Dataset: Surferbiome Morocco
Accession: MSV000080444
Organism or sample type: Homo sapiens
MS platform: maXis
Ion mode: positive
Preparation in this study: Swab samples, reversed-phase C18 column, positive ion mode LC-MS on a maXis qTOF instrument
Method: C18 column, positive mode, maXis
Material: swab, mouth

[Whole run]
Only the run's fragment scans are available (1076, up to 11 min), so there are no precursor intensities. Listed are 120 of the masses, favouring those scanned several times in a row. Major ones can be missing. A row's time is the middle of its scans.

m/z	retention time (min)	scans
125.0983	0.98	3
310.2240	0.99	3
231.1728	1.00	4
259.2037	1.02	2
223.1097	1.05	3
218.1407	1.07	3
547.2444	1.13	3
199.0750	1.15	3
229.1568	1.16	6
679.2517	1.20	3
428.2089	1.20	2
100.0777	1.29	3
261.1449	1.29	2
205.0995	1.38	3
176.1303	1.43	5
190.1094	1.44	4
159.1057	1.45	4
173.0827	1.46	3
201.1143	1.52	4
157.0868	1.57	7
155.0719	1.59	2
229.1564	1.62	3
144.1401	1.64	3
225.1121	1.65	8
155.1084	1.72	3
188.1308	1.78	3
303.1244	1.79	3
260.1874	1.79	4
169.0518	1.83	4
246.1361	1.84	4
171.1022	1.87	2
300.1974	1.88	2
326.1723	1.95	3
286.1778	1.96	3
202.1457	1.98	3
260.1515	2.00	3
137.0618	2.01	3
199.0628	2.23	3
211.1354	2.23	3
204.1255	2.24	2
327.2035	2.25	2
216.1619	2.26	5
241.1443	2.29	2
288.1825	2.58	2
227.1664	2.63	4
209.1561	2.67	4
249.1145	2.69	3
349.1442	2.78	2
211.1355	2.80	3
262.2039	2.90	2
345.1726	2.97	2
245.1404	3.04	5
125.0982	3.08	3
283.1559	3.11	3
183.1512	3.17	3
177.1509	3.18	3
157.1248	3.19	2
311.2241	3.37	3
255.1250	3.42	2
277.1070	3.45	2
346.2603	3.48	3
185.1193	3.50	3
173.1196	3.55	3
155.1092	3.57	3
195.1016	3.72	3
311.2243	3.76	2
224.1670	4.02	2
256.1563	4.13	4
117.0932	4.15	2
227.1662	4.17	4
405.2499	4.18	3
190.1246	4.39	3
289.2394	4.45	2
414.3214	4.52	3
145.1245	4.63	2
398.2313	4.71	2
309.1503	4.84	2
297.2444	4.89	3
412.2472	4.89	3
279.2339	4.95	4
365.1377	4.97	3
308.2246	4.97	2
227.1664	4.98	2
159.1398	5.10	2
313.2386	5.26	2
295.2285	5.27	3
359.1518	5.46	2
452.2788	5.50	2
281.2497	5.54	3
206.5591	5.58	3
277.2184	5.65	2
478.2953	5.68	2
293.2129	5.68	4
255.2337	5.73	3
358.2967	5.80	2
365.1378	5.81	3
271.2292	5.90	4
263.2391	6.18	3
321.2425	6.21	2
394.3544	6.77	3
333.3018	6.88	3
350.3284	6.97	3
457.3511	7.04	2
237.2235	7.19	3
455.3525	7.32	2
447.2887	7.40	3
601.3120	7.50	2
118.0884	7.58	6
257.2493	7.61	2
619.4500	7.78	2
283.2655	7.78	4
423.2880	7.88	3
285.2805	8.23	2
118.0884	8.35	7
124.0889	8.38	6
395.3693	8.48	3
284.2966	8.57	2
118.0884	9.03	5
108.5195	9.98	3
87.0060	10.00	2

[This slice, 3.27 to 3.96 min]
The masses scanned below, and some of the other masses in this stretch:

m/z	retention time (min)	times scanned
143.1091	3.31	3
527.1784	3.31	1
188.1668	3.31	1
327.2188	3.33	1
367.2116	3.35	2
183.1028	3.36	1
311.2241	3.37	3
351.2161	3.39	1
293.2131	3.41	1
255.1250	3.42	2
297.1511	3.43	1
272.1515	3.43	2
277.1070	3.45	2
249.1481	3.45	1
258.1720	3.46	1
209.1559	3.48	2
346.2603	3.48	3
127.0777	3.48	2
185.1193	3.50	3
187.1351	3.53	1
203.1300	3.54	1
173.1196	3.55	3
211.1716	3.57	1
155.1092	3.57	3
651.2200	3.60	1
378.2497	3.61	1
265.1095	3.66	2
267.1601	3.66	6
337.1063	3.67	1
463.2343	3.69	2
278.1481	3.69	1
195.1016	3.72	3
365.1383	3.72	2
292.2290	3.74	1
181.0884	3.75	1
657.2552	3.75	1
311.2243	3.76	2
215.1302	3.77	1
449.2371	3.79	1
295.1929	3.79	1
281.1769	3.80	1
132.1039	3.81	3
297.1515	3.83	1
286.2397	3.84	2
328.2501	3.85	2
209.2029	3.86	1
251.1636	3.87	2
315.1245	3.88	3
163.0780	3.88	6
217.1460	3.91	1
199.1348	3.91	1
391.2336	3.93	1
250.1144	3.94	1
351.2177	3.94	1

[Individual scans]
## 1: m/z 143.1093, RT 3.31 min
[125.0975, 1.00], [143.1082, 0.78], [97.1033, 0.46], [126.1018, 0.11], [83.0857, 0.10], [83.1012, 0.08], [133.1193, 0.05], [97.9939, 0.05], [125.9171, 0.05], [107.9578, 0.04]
Losses from the precursor: CH2O2 to 97.1033. Low-mass fragments fit 97.1033 C7H13+. No formula scored well. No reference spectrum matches.

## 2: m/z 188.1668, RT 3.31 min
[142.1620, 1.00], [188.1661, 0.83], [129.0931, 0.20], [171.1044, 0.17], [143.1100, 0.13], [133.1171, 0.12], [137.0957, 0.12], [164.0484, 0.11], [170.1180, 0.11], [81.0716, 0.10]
Best ion formula, uncertain: C10H22NO2+.
Fragment ions:
  m/z 81.0716 C6H9+
  m/z 129.0931 C7H13O2+
  m/z 142.1620 C9H20N+
  m/z 188.1661 precursor

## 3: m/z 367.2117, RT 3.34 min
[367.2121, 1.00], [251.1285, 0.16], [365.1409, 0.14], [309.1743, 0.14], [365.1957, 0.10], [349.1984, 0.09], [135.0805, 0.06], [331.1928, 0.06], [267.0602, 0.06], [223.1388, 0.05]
Best ion formula, uncertain: C18H32NaO6+. This ion alone may not settle the call.

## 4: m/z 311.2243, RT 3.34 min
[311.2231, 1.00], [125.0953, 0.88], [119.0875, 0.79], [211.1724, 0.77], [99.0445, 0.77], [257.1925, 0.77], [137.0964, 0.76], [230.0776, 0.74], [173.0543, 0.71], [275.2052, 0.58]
Best ion formula, uncertain: C18H31O4+. A better scan would help confirm this.

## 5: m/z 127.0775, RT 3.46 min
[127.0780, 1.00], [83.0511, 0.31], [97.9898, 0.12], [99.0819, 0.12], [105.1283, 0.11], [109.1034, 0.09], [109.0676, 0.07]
Losses from the precursor: H2O to 109.0676, CO to 99.0819. No formula scored well. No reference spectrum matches.

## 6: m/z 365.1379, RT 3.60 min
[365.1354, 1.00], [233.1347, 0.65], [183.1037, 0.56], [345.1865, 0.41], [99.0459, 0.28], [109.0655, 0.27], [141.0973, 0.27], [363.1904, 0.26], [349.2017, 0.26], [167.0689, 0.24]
Best ion formula, uncertain: C20H22NaO5+. This ion alone may not settle the call.

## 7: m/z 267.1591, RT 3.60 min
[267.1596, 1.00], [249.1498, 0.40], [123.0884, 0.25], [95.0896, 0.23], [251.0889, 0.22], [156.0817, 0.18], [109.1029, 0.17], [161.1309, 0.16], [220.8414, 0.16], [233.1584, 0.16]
Ion formula C15H23O4+; adduct and structure open. A better scan would help confirm this. Much of the strong signal is not assigned to this ion.

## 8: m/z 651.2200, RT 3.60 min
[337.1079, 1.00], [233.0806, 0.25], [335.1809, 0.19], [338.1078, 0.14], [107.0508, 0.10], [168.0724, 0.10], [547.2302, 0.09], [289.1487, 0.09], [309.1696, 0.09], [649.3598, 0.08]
[2M+Na]+ of C18H18O5, probably Diethylene glycol dibenzoate, O=C(OCCOCCOC(=O)c1ccccc1)c1ccccc1. This ion alone may not settle the call.
Fragment ions:
  m/z 107.0508 C7H7O+ (*C(=O)c1ccccc1)
  m/z 289.1487 C17H21O4+

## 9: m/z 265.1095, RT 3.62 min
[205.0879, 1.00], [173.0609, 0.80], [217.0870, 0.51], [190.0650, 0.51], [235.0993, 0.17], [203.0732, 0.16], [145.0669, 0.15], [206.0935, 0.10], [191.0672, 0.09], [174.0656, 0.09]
Ion formula C14H17O5+; adduct and structure open.
Fragment ions:
  m/z 145.0669 C10H9O+
  m/z 173.0609 C11H9O2+
  m/z 203.0732 C12H11O3+
  m/z 205.0879 C12H13O3+
  m/z 217.0870 C13H13O3+
  m/z 235.0993 C13H15O4+

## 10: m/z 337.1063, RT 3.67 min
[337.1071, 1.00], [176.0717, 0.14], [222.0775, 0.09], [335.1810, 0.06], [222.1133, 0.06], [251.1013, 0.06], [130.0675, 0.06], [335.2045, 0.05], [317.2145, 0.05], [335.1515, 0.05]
Ion formula C18H18NaO5+; adduct and structure open. This ion alone may not settle the call.

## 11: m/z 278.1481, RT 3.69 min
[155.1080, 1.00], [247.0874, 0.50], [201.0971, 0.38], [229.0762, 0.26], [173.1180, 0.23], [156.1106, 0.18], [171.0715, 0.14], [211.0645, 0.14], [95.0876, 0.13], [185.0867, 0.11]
Low-mass fragments fit 95.0876 C7H11+. No formula scored well. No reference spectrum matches.

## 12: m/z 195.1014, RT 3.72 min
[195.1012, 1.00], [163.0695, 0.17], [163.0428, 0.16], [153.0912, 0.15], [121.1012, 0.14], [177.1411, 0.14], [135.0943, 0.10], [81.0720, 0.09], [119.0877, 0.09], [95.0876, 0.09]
Best ion formula, uncertain: C11H15O3+. A better scan would help confirm this.

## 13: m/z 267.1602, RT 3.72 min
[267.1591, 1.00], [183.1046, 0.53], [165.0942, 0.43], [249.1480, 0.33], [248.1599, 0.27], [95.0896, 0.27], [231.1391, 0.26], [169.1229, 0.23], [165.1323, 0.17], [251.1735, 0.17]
Ion formula C15H23O4+; adduct and structure open.

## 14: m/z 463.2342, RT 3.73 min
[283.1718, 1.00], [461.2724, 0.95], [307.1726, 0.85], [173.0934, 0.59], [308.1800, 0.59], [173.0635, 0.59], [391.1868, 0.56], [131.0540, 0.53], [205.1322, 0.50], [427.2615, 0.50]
Best ion formula, uncertain: C25H35O8+. A better scan would help confirm this.

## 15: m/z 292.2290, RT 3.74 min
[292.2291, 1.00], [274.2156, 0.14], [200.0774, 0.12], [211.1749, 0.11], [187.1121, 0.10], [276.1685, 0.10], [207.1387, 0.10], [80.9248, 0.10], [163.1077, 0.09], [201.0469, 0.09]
Best ion formula, uncertain: C18H30NO2+.

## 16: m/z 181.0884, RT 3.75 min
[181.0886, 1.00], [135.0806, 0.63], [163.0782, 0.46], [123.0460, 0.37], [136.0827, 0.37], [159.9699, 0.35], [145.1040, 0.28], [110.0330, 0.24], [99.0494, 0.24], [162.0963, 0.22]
Best ion formula, uncertain: C10H13O3+. Much of the strong signal is not assigned to this ion.

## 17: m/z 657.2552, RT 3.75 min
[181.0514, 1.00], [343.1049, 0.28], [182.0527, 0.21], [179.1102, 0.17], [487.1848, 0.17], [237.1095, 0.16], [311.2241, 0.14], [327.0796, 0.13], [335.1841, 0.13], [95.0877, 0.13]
Low-mass fragments fit 95.0877 C7H11+. No formula scored well. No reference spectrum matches.

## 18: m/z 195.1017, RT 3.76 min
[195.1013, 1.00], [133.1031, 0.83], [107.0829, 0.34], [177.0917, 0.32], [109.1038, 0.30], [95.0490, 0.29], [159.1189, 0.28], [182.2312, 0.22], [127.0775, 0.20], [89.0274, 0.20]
Best ion formula, uncertain: C11H15O3+. Much of the strong signal is not assigned to this ion.

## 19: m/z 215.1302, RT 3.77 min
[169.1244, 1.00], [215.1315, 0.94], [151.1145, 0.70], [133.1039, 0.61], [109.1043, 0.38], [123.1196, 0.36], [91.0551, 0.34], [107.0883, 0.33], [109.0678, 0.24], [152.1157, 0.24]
Best ion formula, uncertain: C11H19O4+.

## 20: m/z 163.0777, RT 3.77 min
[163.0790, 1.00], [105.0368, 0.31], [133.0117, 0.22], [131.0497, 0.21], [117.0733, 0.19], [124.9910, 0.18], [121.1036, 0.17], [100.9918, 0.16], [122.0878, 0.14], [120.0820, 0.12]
Losses from the precursor: CH2O2 to 117.0733. No formula scored well. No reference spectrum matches.

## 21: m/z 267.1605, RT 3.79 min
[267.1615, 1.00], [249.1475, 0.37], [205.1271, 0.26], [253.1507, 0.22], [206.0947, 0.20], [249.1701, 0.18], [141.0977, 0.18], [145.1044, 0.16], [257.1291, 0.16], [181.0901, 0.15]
Best ion formula, uncertain: C15H23O4+. Much of the strong signal is not assigned to this ion.

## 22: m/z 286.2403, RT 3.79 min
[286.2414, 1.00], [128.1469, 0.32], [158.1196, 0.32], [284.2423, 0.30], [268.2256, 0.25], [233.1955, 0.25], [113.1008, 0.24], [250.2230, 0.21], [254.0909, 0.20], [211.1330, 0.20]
Best ion formula, uncertain: C16H32NO3+. Much of the strong signal is not assigned to this ion.

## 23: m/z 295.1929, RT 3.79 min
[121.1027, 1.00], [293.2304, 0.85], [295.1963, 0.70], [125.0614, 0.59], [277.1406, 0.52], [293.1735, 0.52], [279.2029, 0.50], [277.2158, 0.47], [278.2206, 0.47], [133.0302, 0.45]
Best ion formula, uncertain: C17H27O4+. Much of the strong signal is not assigned to this ion.

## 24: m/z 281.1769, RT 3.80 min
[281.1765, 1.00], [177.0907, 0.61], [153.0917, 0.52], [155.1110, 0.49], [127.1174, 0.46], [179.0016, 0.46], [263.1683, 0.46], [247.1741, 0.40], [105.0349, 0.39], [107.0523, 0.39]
Best ion formula, uncertain: C16H25O4+. Much of the strong signal is not assigned to this ion.

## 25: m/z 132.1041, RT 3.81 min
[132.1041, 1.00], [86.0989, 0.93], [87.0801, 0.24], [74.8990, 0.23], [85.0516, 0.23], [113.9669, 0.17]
C6H14NO2+; most likely C6H13NO2 as [M+H]+. No structure assigned. Class: Carboxylic acids and derivatives. A better scan would help confirm this.
Fragment ions:
  m/z 86.0989 C5H12N+
  m/z 87.0801 C5H11O+
  m/z 132.1041 precursor
Chance of each structure for C6H13NO2 [M+H]+:
  Leucine, CC(C)CC(N)C(=O)O (0.19)
  Isoleucine, CCC(C)C(N)C(=O)O (0.04)
  other (0.77)

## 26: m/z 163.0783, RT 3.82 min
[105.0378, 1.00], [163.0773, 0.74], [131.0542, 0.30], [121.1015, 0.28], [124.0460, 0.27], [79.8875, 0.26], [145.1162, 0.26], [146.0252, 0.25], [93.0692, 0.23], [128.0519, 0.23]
Best ion formula, uncertain: C10H11O2+. A better scan would help confirm this. Much of the strong signal is not assigned to this ion.

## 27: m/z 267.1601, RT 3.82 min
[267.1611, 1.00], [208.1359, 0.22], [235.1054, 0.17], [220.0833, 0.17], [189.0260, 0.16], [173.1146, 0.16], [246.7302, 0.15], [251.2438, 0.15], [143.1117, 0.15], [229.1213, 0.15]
Ion formula C15H23O4+; adduct and structure open. A better scan would help confirm this. Much of the strong signal is not assigned to this ion.

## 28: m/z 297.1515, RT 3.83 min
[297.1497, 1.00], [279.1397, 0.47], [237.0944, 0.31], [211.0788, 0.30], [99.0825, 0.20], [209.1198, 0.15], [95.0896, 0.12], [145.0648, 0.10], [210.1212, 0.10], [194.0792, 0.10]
Best ion formula, uncertain: C19H21O3+.

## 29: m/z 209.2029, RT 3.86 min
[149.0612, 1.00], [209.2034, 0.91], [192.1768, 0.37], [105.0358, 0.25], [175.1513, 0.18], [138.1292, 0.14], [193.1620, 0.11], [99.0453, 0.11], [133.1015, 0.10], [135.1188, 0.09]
Best ion formula, uncertain: C13H25N2+. This spectrum alone may not be enough to confirm it. Much of the strong signal is not assigned to this ion.

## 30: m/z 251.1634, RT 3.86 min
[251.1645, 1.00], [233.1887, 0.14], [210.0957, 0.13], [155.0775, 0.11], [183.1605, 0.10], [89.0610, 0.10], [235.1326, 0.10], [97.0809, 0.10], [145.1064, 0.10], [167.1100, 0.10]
Best ion formula, uncertain: C15H23O3+. A better scan would help confirm this.

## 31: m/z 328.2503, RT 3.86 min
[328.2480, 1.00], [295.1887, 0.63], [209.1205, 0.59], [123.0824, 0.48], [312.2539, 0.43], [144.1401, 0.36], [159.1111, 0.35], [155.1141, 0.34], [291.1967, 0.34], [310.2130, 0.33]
Best ion formula, uncertain: C18H34NO4+. This ion alone may not settle the call.

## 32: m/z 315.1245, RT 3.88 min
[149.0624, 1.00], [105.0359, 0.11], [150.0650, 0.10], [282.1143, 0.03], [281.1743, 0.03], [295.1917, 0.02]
Tentatively Diethylene glycol dibenzoate, O=C(OCCOCCOC(=O)c1ccccc1)c1ccccc1 or a related isomer (C18H18O5, [M+H]+). A better scan would help confirm this.
Fragment ions:
  m/z 105.0359 C7H5O+
  m/z 149.0624 C9H9O2+
Chance of each structure for C18H18O5 [M+H]+:
  Diethylene glycol dibenzoate, O=C(OCCOCCOC(=O)c1ccccc1)c1ccccc1 (0.31)
  other (0.69)

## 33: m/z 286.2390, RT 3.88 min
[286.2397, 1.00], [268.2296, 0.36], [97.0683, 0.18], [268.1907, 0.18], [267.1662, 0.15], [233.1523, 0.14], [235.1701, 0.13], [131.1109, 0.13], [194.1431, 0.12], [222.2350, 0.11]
Best ion formula, uncertain: C16H32NO3+.

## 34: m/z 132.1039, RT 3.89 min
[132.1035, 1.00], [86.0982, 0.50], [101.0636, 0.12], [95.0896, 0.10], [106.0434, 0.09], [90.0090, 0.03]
C6H14NO2+; most likely C6H13NO2 as [M+H]+. No structure assigned.
Fragment ions:
  m/z 86.0982 C5H12N+
  m/z 132.1035 precursor
Chance of each structure for C6H13NO2 [M+H]+:
  Leucine, CC(C)CC(N)C(=O)O (0.14)
  Isoleucine, CCC(C)C(N)C(=O)O (0.04)
  other (0.82)

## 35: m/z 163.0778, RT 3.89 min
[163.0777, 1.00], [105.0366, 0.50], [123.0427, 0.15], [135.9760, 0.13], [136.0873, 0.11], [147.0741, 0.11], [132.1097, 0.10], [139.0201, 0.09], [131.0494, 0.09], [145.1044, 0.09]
Best ion formula, uncertain: C10H11O2+. A better scan would help confirm this.

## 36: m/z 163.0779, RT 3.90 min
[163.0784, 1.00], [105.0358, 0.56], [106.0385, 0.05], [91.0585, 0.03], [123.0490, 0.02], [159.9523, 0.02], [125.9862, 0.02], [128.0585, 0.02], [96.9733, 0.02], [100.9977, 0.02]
Best ion formula, uncertain: C10H11O2+. A better scan would help confirm this.
Fragment ions:
  m/z 105.0358 C7H5O+
  m/z 163.0784 precursor
Chance of each structure for C10H10O2 [M+H]+:
  Benzoylacetone, CC(=O)CC(=O)c1ccccc1 (0.33)
  Allyl benzoate, C=CCOC(=O)c1ccccc1 (0.14)
  other (0.53)

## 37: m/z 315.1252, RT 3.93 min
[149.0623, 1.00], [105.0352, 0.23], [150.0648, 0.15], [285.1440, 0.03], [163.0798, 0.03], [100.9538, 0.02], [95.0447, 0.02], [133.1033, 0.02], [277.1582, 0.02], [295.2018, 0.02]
Tentatively Diethylene glycol dibenzoate, O=C(OCCOCCOC(=O)c1ccccc1)c1ccccc1 or a related isomer (C18H18O5, [M+H]+). A better scan would help confirm this.
Fragment ions:
  m/z 105.0352 C7H5O+
  m/z 149.0623 C9H9O2+
Chance of each structure for C18H18O5 [M+H]+:
  Diethylene glycol dibenzoate, O=C(OCCOCCOC(=O)c1ccccc1)c1ccccc1 (0.31)
  other (0.69)

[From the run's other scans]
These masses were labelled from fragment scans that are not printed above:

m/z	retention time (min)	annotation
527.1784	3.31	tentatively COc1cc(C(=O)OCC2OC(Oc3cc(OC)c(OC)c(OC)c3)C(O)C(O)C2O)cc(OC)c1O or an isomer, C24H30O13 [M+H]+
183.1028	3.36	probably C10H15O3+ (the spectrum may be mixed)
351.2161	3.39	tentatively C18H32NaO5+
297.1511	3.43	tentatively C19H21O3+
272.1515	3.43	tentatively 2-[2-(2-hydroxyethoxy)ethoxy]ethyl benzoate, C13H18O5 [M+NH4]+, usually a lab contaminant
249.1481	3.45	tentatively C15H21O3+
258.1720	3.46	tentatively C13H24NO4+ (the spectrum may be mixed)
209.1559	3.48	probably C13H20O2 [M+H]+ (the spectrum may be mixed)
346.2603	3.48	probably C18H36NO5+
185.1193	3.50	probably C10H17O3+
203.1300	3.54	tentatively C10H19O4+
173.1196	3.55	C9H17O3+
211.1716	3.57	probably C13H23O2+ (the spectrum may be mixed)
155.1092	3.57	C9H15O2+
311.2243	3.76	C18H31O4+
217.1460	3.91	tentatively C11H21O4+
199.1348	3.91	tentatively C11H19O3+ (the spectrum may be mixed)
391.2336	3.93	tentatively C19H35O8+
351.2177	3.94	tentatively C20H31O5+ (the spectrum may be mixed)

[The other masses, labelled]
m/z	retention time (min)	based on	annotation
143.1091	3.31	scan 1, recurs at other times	unknown (perhaps background, or a peak's tail)
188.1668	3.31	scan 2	tentatively C10H22NO2+
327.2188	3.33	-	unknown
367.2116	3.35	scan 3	tentatively C18H32NaO6+
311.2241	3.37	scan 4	tentatively C18H31O4+
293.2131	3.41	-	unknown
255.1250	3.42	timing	probably [M+H]+ of the molecule that gives 272.1515 (tentatively 2-[2-(2-hydroxyethoxy)ethoxy]ethyl benzoate), usually a lab contaminant
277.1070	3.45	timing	probably [M+Na]+ of the molecule that gives 272.1515 (tentatively 2-[2-(2-hydroxyethoxy)ethoxy]ethyl benzoate), usually a lab contaminant
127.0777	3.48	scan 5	unknown
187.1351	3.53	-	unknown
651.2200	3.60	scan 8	likely Diethylene glycol dibenzoate, C18H18O5 [2M+Na]+, usually a lab contaminant
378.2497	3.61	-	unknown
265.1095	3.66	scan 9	C14H17O5+
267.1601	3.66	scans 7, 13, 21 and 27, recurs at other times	probably C15H23O4+ (the spectrum may be mixed) (perhaps background, or a peak's tail)
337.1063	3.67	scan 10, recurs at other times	probably C18H18NaO5+ (perhaps background, or a peak's tail)
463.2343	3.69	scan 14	tentatively C25H35O8+
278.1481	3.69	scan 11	unknown
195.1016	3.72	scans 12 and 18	tentatively C11H15O3+
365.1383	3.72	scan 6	tentatively C20H22NaO5+
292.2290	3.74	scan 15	tentatively C18H30NO2+
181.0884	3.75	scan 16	tentatively C10H13O3+ (the spectrum may be mixed)
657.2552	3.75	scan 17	unknown
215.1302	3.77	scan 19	tentatively C11H19O4+
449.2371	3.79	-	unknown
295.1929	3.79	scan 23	tentatively C17H27O4+ (the spectrum may be mixed)
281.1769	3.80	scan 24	tentatively C16H25O4+ (the spectrum may be mixed)
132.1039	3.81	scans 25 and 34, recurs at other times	probably C6H13NO2 [M+H]+ (perhaps background, or a peak's tail)
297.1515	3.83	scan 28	tentatively C19H21O3+
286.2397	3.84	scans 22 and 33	tentatively C16H32NO3+ (the spectrum may be mixed)
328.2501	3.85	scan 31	tentatively C18H34NO4+
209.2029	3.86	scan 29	tentatively C13H25N2+ (the spectrum may be mixed)
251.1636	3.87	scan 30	tentatively C15H23O3+
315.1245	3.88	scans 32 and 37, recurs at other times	tentatively Diethylene glycol dibenzoate or an isomer, C18H18O5 [M+H]+, usually a lab contaminant (perhaps background, or a peak's tail)
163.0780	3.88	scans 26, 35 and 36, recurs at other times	tentatively C10H11O2+ (the spectrum may be mixed) (perhaps background, or a peak's tail)
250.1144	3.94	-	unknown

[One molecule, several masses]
- At 3.43 min, 3 masses probably come from one molecule, tentatively 2-[2-(2-hydroxyethoxy)ethoxy]ethyl benzoate (C13H18O5), usually a lab contaminant: 272.1515 [M+NH4]+, 255.1250 [M+H]+ and 277.1070 [M+Na]+.